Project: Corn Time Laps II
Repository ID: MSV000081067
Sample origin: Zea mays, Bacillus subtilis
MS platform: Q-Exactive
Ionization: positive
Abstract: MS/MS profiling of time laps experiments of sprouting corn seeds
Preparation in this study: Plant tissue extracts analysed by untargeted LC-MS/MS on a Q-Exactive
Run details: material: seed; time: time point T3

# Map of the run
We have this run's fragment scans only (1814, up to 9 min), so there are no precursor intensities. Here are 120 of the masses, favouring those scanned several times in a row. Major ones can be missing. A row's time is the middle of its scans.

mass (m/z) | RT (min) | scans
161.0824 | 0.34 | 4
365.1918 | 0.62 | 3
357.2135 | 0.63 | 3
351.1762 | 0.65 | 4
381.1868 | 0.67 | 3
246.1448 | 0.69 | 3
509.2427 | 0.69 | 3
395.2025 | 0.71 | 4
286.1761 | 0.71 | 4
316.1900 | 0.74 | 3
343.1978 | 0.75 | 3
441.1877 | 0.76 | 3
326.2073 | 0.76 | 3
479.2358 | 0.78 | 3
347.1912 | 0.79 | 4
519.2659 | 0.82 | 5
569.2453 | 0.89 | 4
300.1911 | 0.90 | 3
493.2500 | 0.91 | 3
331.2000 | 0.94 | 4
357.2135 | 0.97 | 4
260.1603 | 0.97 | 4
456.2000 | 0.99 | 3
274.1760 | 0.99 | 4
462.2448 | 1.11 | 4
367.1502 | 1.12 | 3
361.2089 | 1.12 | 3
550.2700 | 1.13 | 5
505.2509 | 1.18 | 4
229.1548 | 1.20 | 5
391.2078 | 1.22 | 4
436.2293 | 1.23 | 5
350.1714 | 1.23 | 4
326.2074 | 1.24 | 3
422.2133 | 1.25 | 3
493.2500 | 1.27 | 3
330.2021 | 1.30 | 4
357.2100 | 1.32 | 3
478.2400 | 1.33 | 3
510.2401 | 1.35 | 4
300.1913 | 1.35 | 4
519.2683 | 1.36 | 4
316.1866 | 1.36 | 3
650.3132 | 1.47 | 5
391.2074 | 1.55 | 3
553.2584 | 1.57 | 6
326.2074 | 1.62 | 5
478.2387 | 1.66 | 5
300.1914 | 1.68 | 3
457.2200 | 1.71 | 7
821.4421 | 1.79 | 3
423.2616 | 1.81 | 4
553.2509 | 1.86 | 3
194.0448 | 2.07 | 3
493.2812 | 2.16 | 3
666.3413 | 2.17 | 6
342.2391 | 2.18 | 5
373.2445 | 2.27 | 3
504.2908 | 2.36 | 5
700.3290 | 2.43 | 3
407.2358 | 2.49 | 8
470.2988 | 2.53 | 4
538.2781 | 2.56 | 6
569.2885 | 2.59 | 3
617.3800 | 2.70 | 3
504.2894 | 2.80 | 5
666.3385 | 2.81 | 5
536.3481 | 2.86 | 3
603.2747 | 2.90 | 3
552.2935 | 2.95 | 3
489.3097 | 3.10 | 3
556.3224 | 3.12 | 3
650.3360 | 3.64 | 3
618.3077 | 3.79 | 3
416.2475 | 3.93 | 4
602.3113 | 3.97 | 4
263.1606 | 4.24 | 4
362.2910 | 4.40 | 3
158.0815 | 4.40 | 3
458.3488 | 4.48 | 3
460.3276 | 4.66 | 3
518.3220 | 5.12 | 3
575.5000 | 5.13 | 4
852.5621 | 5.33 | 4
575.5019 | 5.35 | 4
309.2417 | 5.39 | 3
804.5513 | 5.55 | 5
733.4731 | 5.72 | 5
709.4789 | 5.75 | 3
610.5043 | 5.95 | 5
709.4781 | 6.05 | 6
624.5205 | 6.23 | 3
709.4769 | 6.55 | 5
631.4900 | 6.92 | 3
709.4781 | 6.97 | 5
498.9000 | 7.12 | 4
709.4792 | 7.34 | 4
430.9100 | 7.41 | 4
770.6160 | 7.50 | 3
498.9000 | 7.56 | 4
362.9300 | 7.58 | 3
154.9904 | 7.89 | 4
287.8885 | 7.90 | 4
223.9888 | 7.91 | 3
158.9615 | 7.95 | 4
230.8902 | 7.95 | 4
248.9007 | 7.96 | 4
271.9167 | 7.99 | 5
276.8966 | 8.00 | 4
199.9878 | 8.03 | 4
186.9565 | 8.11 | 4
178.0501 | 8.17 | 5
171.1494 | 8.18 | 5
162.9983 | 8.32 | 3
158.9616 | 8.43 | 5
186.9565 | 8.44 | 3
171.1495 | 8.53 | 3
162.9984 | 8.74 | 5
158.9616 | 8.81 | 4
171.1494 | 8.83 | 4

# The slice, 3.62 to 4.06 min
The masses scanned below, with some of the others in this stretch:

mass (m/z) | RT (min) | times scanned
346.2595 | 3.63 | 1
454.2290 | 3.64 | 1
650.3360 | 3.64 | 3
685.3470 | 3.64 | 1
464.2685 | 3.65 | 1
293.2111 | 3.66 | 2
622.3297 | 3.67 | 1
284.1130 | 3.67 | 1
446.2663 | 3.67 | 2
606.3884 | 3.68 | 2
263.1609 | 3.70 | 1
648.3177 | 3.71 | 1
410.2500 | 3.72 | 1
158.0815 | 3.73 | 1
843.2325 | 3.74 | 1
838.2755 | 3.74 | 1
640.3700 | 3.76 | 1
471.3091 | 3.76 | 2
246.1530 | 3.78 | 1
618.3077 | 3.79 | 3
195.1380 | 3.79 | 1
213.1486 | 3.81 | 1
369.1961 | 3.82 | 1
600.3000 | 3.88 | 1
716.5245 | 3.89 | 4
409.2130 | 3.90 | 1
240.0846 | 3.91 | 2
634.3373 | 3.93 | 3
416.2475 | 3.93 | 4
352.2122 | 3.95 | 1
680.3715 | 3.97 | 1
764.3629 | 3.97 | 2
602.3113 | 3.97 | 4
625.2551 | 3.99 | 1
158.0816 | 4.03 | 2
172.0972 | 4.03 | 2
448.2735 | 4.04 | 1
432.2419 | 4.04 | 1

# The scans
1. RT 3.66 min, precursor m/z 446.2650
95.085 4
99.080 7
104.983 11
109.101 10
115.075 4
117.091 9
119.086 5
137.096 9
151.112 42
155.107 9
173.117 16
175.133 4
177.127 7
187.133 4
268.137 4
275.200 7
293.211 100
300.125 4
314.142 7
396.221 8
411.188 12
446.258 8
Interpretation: Ion formula probably C24H36N3O5+.
Annotated peaks:
- 95.085 C7H11+
- 99.080 C6H11O+
- 104.983 C2HO5+
- 109.101 C8H13+
- 115.075 C6H11O2+
- 117.091 C6H13O2+
- 119.086 C9H11+
- 137.096 C9H13O+
- 151.112 C10H15O+
- 155.107 C9H15O2+
- 173.117 C9H17O3+
- 177.127 C12H17O+
- 187.133 C10H19O3+
- 275.200 C18H27O2+
- 293.211 C18H29O3+

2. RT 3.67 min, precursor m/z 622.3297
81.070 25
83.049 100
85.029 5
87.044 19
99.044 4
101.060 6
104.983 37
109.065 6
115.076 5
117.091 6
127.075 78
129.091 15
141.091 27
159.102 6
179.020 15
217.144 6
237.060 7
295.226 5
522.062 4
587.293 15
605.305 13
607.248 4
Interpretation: Tentative formulas, best first: C25H52NO16+, score 0.15. Precursor loses NH3 to 605.305, H2O + NH3 to 587.293. Fragments with one fitting formula: 117.091 C6H13O2+, 115.076 C6H11O2+, 87.044 C4H7O2+, 81.070 C6H9+.

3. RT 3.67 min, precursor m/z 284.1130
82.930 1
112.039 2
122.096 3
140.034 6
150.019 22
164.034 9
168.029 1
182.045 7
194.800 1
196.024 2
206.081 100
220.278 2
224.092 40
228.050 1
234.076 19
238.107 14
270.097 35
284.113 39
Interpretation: Ion C13H18NO6+, likely [M+H]+ of C13H17NO6; structure open.
Annotated peaks:
- 140.034 C6H6NO3+
- 150.019 C7H4NO3+
- 164.034 C8H6NO3+
- 182.045 C8H8NO4+
- 206.081 C11H12NO3+ (loss of C2H6O3)
- 224.092 C11H14NO4+ (loss of C2H4O2)
- 234.076 C12H12NO4+
- 238.107 C12H16NO4+ (loss of CH2O2)
- 270.097 C12H16NO6+ (loss of CH2)
- 284.113 precursor
Chance of each structure for C13H17NO6 [M+H]+:
- 14% COC(=O)C1C(=O)C(=CNCC(=O)O)C(=O)CC1(C)C
- 86% other

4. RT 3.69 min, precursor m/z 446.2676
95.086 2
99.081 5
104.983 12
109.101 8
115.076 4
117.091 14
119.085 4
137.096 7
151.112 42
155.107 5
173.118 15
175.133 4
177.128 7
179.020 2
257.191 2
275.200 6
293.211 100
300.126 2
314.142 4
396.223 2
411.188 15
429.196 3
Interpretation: Ion formula probably C24H36N3O5+.
Annotated peaks:
- 99.081 C6H11O+
- 104.983 C2HO5+
- 109.101 C8H13+
- 117.091 C6H13O2+
- 137.096 C9H13O+
- 151.112 C10H15O+
- 155.107 C9H15O2+
- 173.118 C9H17O3+
- 175.133 C9H19O3+
- 177.128 C12H17O+
- 275.200 C18H27O2+
- 293.211 C18H29O3+

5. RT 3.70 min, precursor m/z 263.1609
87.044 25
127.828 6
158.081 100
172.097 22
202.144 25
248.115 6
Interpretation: Ion formula probably C11H23N2O5+. This scan alone may not settle the call.
Annotated peaks:
- 87.044 C4H7O2+
- 158.081 C7H12NO3+
- 172.097 C8H14NO3+ (loss of C3H9NO2)
- 202.144 C10H20NO3+ (loss of CH3NO2)

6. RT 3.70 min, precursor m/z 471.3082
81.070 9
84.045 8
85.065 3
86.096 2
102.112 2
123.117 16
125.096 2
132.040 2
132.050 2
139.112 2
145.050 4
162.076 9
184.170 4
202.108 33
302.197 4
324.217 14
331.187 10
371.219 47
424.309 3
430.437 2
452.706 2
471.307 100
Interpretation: Ion formula probably C24H43N2O7+.
Annotated peaks:
- 81.070 C6H9+
- 84.045 C4H6NO+
- 85.065 C5H9O+
- 86.096 C5H12N+
- 123.117 C9H15+
- 125.096 C8H13O+
- 139.112 C9H15O+
- 145.050 C6H9O4+
- 162.076 C6H12NO4+
- 184.170 C11H22NO+
- 202.108 C9H16NO4+
- 302.197 C15H28NO5+
- 324.217 C18H30NO4+
- 331.187 C15H27N2O6+
- 371.219 C18H31N2O6+
- 471.307 precursor

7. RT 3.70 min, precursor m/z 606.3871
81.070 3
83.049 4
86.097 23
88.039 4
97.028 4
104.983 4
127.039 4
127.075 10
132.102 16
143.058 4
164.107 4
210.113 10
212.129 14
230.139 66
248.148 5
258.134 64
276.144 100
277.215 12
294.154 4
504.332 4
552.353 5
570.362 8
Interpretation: Tentative formulas, best first: C30H56NO11+, score 0.41. Fragments with one fitting formula: 86.097 C5H12N+. Commonly read as 86.097 (leucine or isoleucine immonium), though other structures fit.

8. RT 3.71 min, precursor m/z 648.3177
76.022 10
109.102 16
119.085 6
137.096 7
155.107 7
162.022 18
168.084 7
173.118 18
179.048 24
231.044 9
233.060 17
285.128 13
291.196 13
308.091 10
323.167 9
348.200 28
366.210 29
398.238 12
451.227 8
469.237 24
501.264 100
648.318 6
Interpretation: Fragments with one fitting formula: 155.107 C9H15O2+, 119.085 C9H11+, 109.102 C8H13+.

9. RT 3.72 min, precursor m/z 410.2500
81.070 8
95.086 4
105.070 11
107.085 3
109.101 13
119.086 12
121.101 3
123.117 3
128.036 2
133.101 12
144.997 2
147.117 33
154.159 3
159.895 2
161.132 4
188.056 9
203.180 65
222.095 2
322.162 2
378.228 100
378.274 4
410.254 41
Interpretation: Fragments with one fitting formula: 147.117 C11H15+, 133.101 C10H13+, 119.086 C9H11+, 109.101 C8H13+, 105.070 C8H9+, 81.070 C6H9+.

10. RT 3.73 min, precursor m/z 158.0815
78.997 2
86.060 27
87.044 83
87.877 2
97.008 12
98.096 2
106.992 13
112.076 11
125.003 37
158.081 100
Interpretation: Ion formula probably C7H12NO3+.
Annotated peaks:
- 86.060 C4H8NO+ (loss of C3H4O2)
- 87.044 C4H7O2+ (loss of C3H5NO)
- 112.076 C6H10NO+ (loss of CH2O2)
- 158.081 precursor

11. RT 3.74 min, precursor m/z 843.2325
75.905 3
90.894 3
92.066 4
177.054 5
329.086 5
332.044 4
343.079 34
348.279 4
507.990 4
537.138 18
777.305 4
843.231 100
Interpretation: Ion C38H44NaO20+, likely [M+Na]+ of C38H44O20; structure open. This scan alone may not settle the call.
Annotated peaks:
- 177.054 C10H9O3+
- 343.079 C16H16NaO7+
- 843.231 precursor

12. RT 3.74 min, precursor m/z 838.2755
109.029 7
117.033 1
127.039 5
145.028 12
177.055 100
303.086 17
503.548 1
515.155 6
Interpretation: Elutes with scan 11, and together they fit one molecule, C38H44O20, as [M+Na]+ there and [M+NH4]+ here. Smiglaside C (Not validated), COc1cc(C=CC(=O)OCC2OC(CO)(OC3OC(COC(C)=O)C(OC(C)=O)C(O)C3OC(C)=O)C(OC(=O)C=Cc3ccc(O)c(OC)c3)C2O)ccc1O or a close isomer (C38H44O20, [M+NH4]+).
Annotated peaks:
- 109.029 C6H5O2+
- 127.039 C6H7O3+
- 145.028 C9H5O2+
- 177.055 C10H9O3+
- 303.086 C16H15O6+
- 515.155 C26H27O11+
Chance of each structure for C38H44O20 [M+NH4]+:
- 35% Smiglaside C (Not validated), COc1cc(C=CC(=O)OCC2OC(CO)(OC3OC(COC(C)=O)C(OC(C)=O)C(O)C3OC(C)=O)C(OC(=O)C=Cc3ccc(O)c(OC)c3)C2O)ccc1O
- 3% COc1cc(C=CC(=O)OCC2OC(COC(C)=O)(OC3OC(COC(C)=O)C(O)C(O)C3O)C(OC(=O)C=Cc3ccc(O)c(OC)c3)C2OC(C)=O)ccc1O
- 62% other

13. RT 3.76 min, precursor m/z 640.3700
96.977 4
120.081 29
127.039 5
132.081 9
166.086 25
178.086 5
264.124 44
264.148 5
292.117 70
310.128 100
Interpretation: Tentative formulas, best first: C33H54NO11+, score 0.33. Fragments with one fitting formula: 132.081 C9H10N+, 120.081 C8H10N+. Commonly read as 120.081 (phenylalanine immonium), though other structures fit.

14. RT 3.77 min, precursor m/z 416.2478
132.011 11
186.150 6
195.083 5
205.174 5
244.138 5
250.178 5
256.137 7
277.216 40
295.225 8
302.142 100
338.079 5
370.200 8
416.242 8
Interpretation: Tentative formulas, best first: C21H38NO5S+, score 0.28.

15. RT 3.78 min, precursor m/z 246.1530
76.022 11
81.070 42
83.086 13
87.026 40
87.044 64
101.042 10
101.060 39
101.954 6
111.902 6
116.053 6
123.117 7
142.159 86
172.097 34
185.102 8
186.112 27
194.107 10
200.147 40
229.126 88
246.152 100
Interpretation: [M+H]+ of C12H23NO2S; best candidate, uncertain: 2-octyl-1,3-thiazolidine-4-carboxylic acid, CCCCCCCCC1NC(C(=O)O)CS1.
Annotated peaks:
- 76.022 C2H6NS+
- 81.070 C6H9+
- 83.086 C6H11+
- 87.026 C4H7S+
- 87.044 C4H7O2+
- 101.042 C5H9S+
- 101.060 C5H9O2+
- 116.053 C5H10NS+
- 123.117 C9H15+
- 142.159 C9H20N+
- 200.147 C11H22NS+ (loss of CH2O2)
- 229.126 C12H21O2S+ (loss of NH3)
- 246.152 precursor
Chance of each structure for C12H23NO2S [M+H]+:
- 64% 2-octyl-1,3-thiazolidine-4-carboxylic acid, CCCCCCCCC1NC(C(=O)O)CS1
- 36% other

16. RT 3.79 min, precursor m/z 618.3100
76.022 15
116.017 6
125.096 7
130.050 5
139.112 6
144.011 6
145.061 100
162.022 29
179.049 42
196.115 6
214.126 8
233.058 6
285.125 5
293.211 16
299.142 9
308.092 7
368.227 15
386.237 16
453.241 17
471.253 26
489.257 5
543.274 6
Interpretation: Fragments with one fitting formula: 145.061 C5H9N2O3+, 139.112 C9H15O+, 130.050 C5H8NO3+.

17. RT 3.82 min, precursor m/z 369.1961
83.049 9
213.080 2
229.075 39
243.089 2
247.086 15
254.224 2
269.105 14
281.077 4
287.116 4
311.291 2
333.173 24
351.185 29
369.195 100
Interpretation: Tentative formulas, best first: C16H35O5P2+, score 0.12. Precursor loses H2O to 351.185.

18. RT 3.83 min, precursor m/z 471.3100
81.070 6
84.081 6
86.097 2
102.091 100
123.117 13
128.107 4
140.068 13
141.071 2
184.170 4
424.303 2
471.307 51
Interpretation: Ion formula probably C24H43N2O7+.
Annotated peaks:
- 81.070 C6H9+
- 84.081 C5H10N+
- 102.091 C5H12NO+
- 123.117 C9H15+
- 471.307 precursor

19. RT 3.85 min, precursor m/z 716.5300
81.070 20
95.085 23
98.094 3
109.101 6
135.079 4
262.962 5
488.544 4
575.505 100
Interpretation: Fragments with one fitting formula: 109.101 C8H13+, 95.085 C7H11+, 81.070 C6H9+.

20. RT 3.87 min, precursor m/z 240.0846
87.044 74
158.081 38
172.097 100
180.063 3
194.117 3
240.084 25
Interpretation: Ion C9H15NNaO5+, likely [M+Na]+ of C9H15NO5; structure open. This ion alone may not settle the call.
Annotated peaks:
- 87.044 C4H7O2+
- 158.081 C7H12NO3+ (loss of C2H3NaO2)
- 172.097 C8H14NO3+ (loss of CHNaO2)
- 240.084 precursor

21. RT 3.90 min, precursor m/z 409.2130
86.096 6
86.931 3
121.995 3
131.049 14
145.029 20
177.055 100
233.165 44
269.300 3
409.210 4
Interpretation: Ion C24H29N2O4+, likely [M+H]+ of C24H28N2O4; structure open.
Annotated peaks:
- 86.096 C5H12N+
- 131.049 C9H7O+
- 145.029 C9H5O2+
- 177.055 C10H9O3+
- 233.165 C14H21N2O+
- 409.210 precursor
Chance of each structure for C24H28N2O4 [M+H]+:
- 17% COc1cc(C=CC(=O)NCCCCCNC(=O)C=Cc2ccccc2)ccc1O (in silico)
- 4% COc1cc(C=CC(=O)N(CCCCCN)C(=O)C=Cc2ccccc2)ccc1O (in silico)
- 79% other

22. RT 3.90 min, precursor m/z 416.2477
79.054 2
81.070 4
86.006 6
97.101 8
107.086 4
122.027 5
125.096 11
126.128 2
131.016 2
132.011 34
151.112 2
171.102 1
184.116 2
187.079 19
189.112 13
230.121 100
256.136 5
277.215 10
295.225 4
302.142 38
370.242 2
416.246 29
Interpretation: Ion formula probably C21H38NO5S+. This scan alone may not settle the call.
Annotated peaks:
- 81.070 C6H9+
- 86.006 C3H4NS+
- 97.101 C7H13+
- 107.086 C8H11+
- 122.027 C3H8NO2S+
- 125.096 C8H13O+
- 132.011 C4H6NO2S+
- 187.079 C9H15O2S+
- 189.112 C9H17O4+
- 230.121 C11H20NO2S+
- 256.136 C13H22NO2S+
- 277.215 C18H29O2+
- 302.142 C14H24NO4S+
- 416.246 precursor

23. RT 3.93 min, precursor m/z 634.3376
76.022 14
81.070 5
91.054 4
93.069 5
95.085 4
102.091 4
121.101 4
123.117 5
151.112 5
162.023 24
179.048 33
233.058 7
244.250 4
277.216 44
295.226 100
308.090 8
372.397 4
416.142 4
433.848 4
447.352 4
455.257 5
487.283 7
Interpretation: Ion formula probably C29H52N3O10S+.
Annotated peaks:
- 76.022 C2H6NS+
- 81.070 C6H9+
- 93.069 C7H9+
- 102.091 C5H12NO+
- 121.101 C9H13+
- 123.117 C9H15+
- 151.112 C10H15O+
- 162.023 C5H8NO3S+
- 277.216 C18H29O2+
- 295.226 C18H31O3+
Chance of each structure for C29H51N3O10S [M+H]+:
- 8% CCCCCC(O)C(CC(=O)CCCCCCCCC(=O)OC)SCC(NC(=O)CCC(N)C(=O)O)C(=O)NCC(=O)O (in silico)
- 4% CCCCCCC(=O)CC(SCC(NC(=O)CCC(N)C(=O)O)C(=O)NCC(=O)O)C(O)CCCCCCCC(=O)OC (in silico)
- 88% other

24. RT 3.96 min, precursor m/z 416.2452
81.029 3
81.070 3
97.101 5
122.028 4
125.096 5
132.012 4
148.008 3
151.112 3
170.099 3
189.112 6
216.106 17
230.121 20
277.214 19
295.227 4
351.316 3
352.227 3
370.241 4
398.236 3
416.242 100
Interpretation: Precursor loses H2O to 398.236, CH2O2 to 370.241. Fragments with one fitting formula: 97.101 C7H13+, 81.070 C6H9+.

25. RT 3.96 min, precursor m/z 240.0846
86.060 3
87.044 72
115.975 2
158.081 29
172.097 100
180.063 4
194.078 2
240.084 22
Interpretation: Ion C9H15NNaO5+, likely [M+Na]+ of C9H15NO5; structure open. This ion alone may not settle the call.
Annotated peaks:
- 87.044 C4H7O2+
- 158.081 C7H12NO3+ (loss of C2H3NaO2)
- 172.097 C8H14NO3+ (loss of CHNaO2)
- 180.063 C7H11NNaO3+ (loss of C2H4O2)
- 240.084 precursor

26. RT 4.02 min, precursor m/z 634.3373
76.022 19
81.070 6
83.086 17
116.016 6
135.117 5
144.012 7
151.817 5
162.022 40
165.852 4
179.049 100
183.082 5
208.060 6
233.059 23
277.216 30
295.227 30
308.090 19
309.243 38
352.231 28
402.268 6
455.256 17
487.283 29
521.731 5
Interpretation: Ion formula probably C29H52N3O10S+.
Annotated peaks:
- 76.022 C2H6NS+
- 81.070 C6H9+
- 83.086 C6H11+
- 116.016 C4H6NOS+
- 135.117 C10H15+
- 144.012 C5H6NO2S+
- 162.022 C5H8NO3S+
- 208.060 C10H10NO4+
- 277.216 C18H29O2+
- 295.227 C18H31O3+
- 308.090 C10H18N3O6S+
- 309.243 C19H33O3+
- 352.231 C20H34NO2S+
- 402.268 C21H40NO4S+
Chance of each structure for C29H51N3O10S [M+H]+:
- 8% CCCCCC(O)C(CC(=O)CCCCCCCCC(=O)OC)SCC(NC(=O)CCC(N)C(=O)O)C(=O)NCC(=O)O (in silico)
- 4% CCCCCCC(=O)CC(SCC(NC(=O)CCC(N)C(=O)O)C(=O)NCC(=O)O)C(O)CCCCCCCC(=O)OC (in silico)
- 88% other

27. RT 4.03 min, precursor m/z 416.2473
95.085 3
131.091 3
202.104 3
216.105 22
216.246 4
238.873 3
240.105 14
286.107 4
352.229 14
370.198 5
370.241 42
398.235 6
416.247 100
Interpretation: Ion formula probably C21H38NO5S+. This scan alone may not settle the call.
Annotated peaks:
- 95.085 C7H11+
- 216.105 C10H18NO2S+
- 240.105 C12H18NO2S+
- 352.229 C20H34NO2S+ (loss of CH2O2 + H2O)
- 370.241 C20H36NO3S+ (loss of CH2O2)
- 398.235 C21H36NO4S+ (loss of H2O)
- 416.247 precursor

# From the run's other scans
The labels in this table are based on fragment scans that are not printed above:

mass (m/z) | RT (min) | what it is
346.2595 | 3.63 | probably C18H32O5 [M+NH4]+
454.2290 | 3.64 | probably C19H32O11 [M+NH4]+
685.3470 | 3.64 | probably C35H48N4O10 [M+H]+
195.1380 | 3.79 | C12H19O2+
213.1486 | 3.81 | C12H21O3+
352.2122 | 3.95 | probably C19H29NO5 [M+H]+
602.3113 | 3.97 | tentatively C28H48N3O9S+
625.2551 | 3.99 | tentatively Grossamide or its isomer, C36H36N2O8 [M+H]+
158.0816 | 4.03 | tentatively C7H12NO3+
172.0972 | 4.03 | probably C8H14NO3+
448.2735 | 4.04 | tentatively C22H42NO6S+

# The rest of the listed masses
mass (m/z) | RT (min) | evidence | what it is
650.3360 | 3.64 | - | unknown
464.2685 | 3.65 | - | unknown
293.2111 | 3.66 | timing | probably [M+H-2H2O]+ of the molecule that gives 346.2595 (C18H32O5)
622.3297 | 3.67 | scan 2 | unknown
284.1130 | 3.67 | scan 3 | probably C13H17NO6 [M+H]+
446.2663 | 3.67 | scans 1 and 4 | tentatively C24H36N3O5+
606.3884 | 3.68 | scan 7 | unknown
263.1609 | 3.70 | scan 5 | tentatively C11H23N2O5+
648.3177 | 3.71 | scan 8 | unknown
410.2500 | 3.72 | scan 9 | unknown
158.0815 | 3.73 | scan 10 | tentatively C7H12NO3+
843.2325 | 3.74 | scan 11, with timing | probably [M+Na]+ of the molecule that gives 838.2755 (Smiglaside C (Not validated) or an isomer)
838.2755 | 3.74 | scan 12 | Smiglaside C (Not validated) or an isomer, C38H44O20 [M+NH4]+
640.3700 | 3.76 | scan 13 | unknown
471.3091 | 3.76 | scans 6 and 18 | tentatively C24H43N2O7+
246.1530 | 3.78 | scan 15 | tentatively 2-octyl-1,3-thiazolidine-4-carboxylic acid, C12H23NO2S [M+H]+
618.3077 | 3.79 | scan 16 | unknown
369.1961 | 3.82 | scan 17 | unknown
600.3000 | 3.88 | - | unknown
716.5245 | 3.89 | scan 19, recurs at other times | unknown (perhaps background, or a peak's tail)
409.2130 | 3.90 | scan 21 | probably C24H28N2O4 [M+H]+
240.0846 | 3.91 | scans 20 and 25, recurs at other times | probably C9H15NO5 [M+Na]+ (perhaps background, or a peak's tail)
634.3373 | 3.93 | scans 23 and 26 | tentatively C29H52N3O10S+
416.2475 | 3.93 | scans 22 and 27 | tentatively C21H38NO5S+
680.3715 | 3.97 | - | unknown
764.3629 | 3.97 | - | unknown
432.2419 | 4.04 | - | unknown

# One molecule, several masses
- At 3.63 min, 2 masses probably come from one molecule, C18H32O5: 346.2595 [M+NH4]+ and 293.2111 [M+H-2H2O]+.
- At 3.74 min, 2 masses probably come from one molecule, Smiglaside C (Not validated) or an isomer (C38H44O20): 838.2755 [M+NH4]+ and 843.2325 [M+Na]+.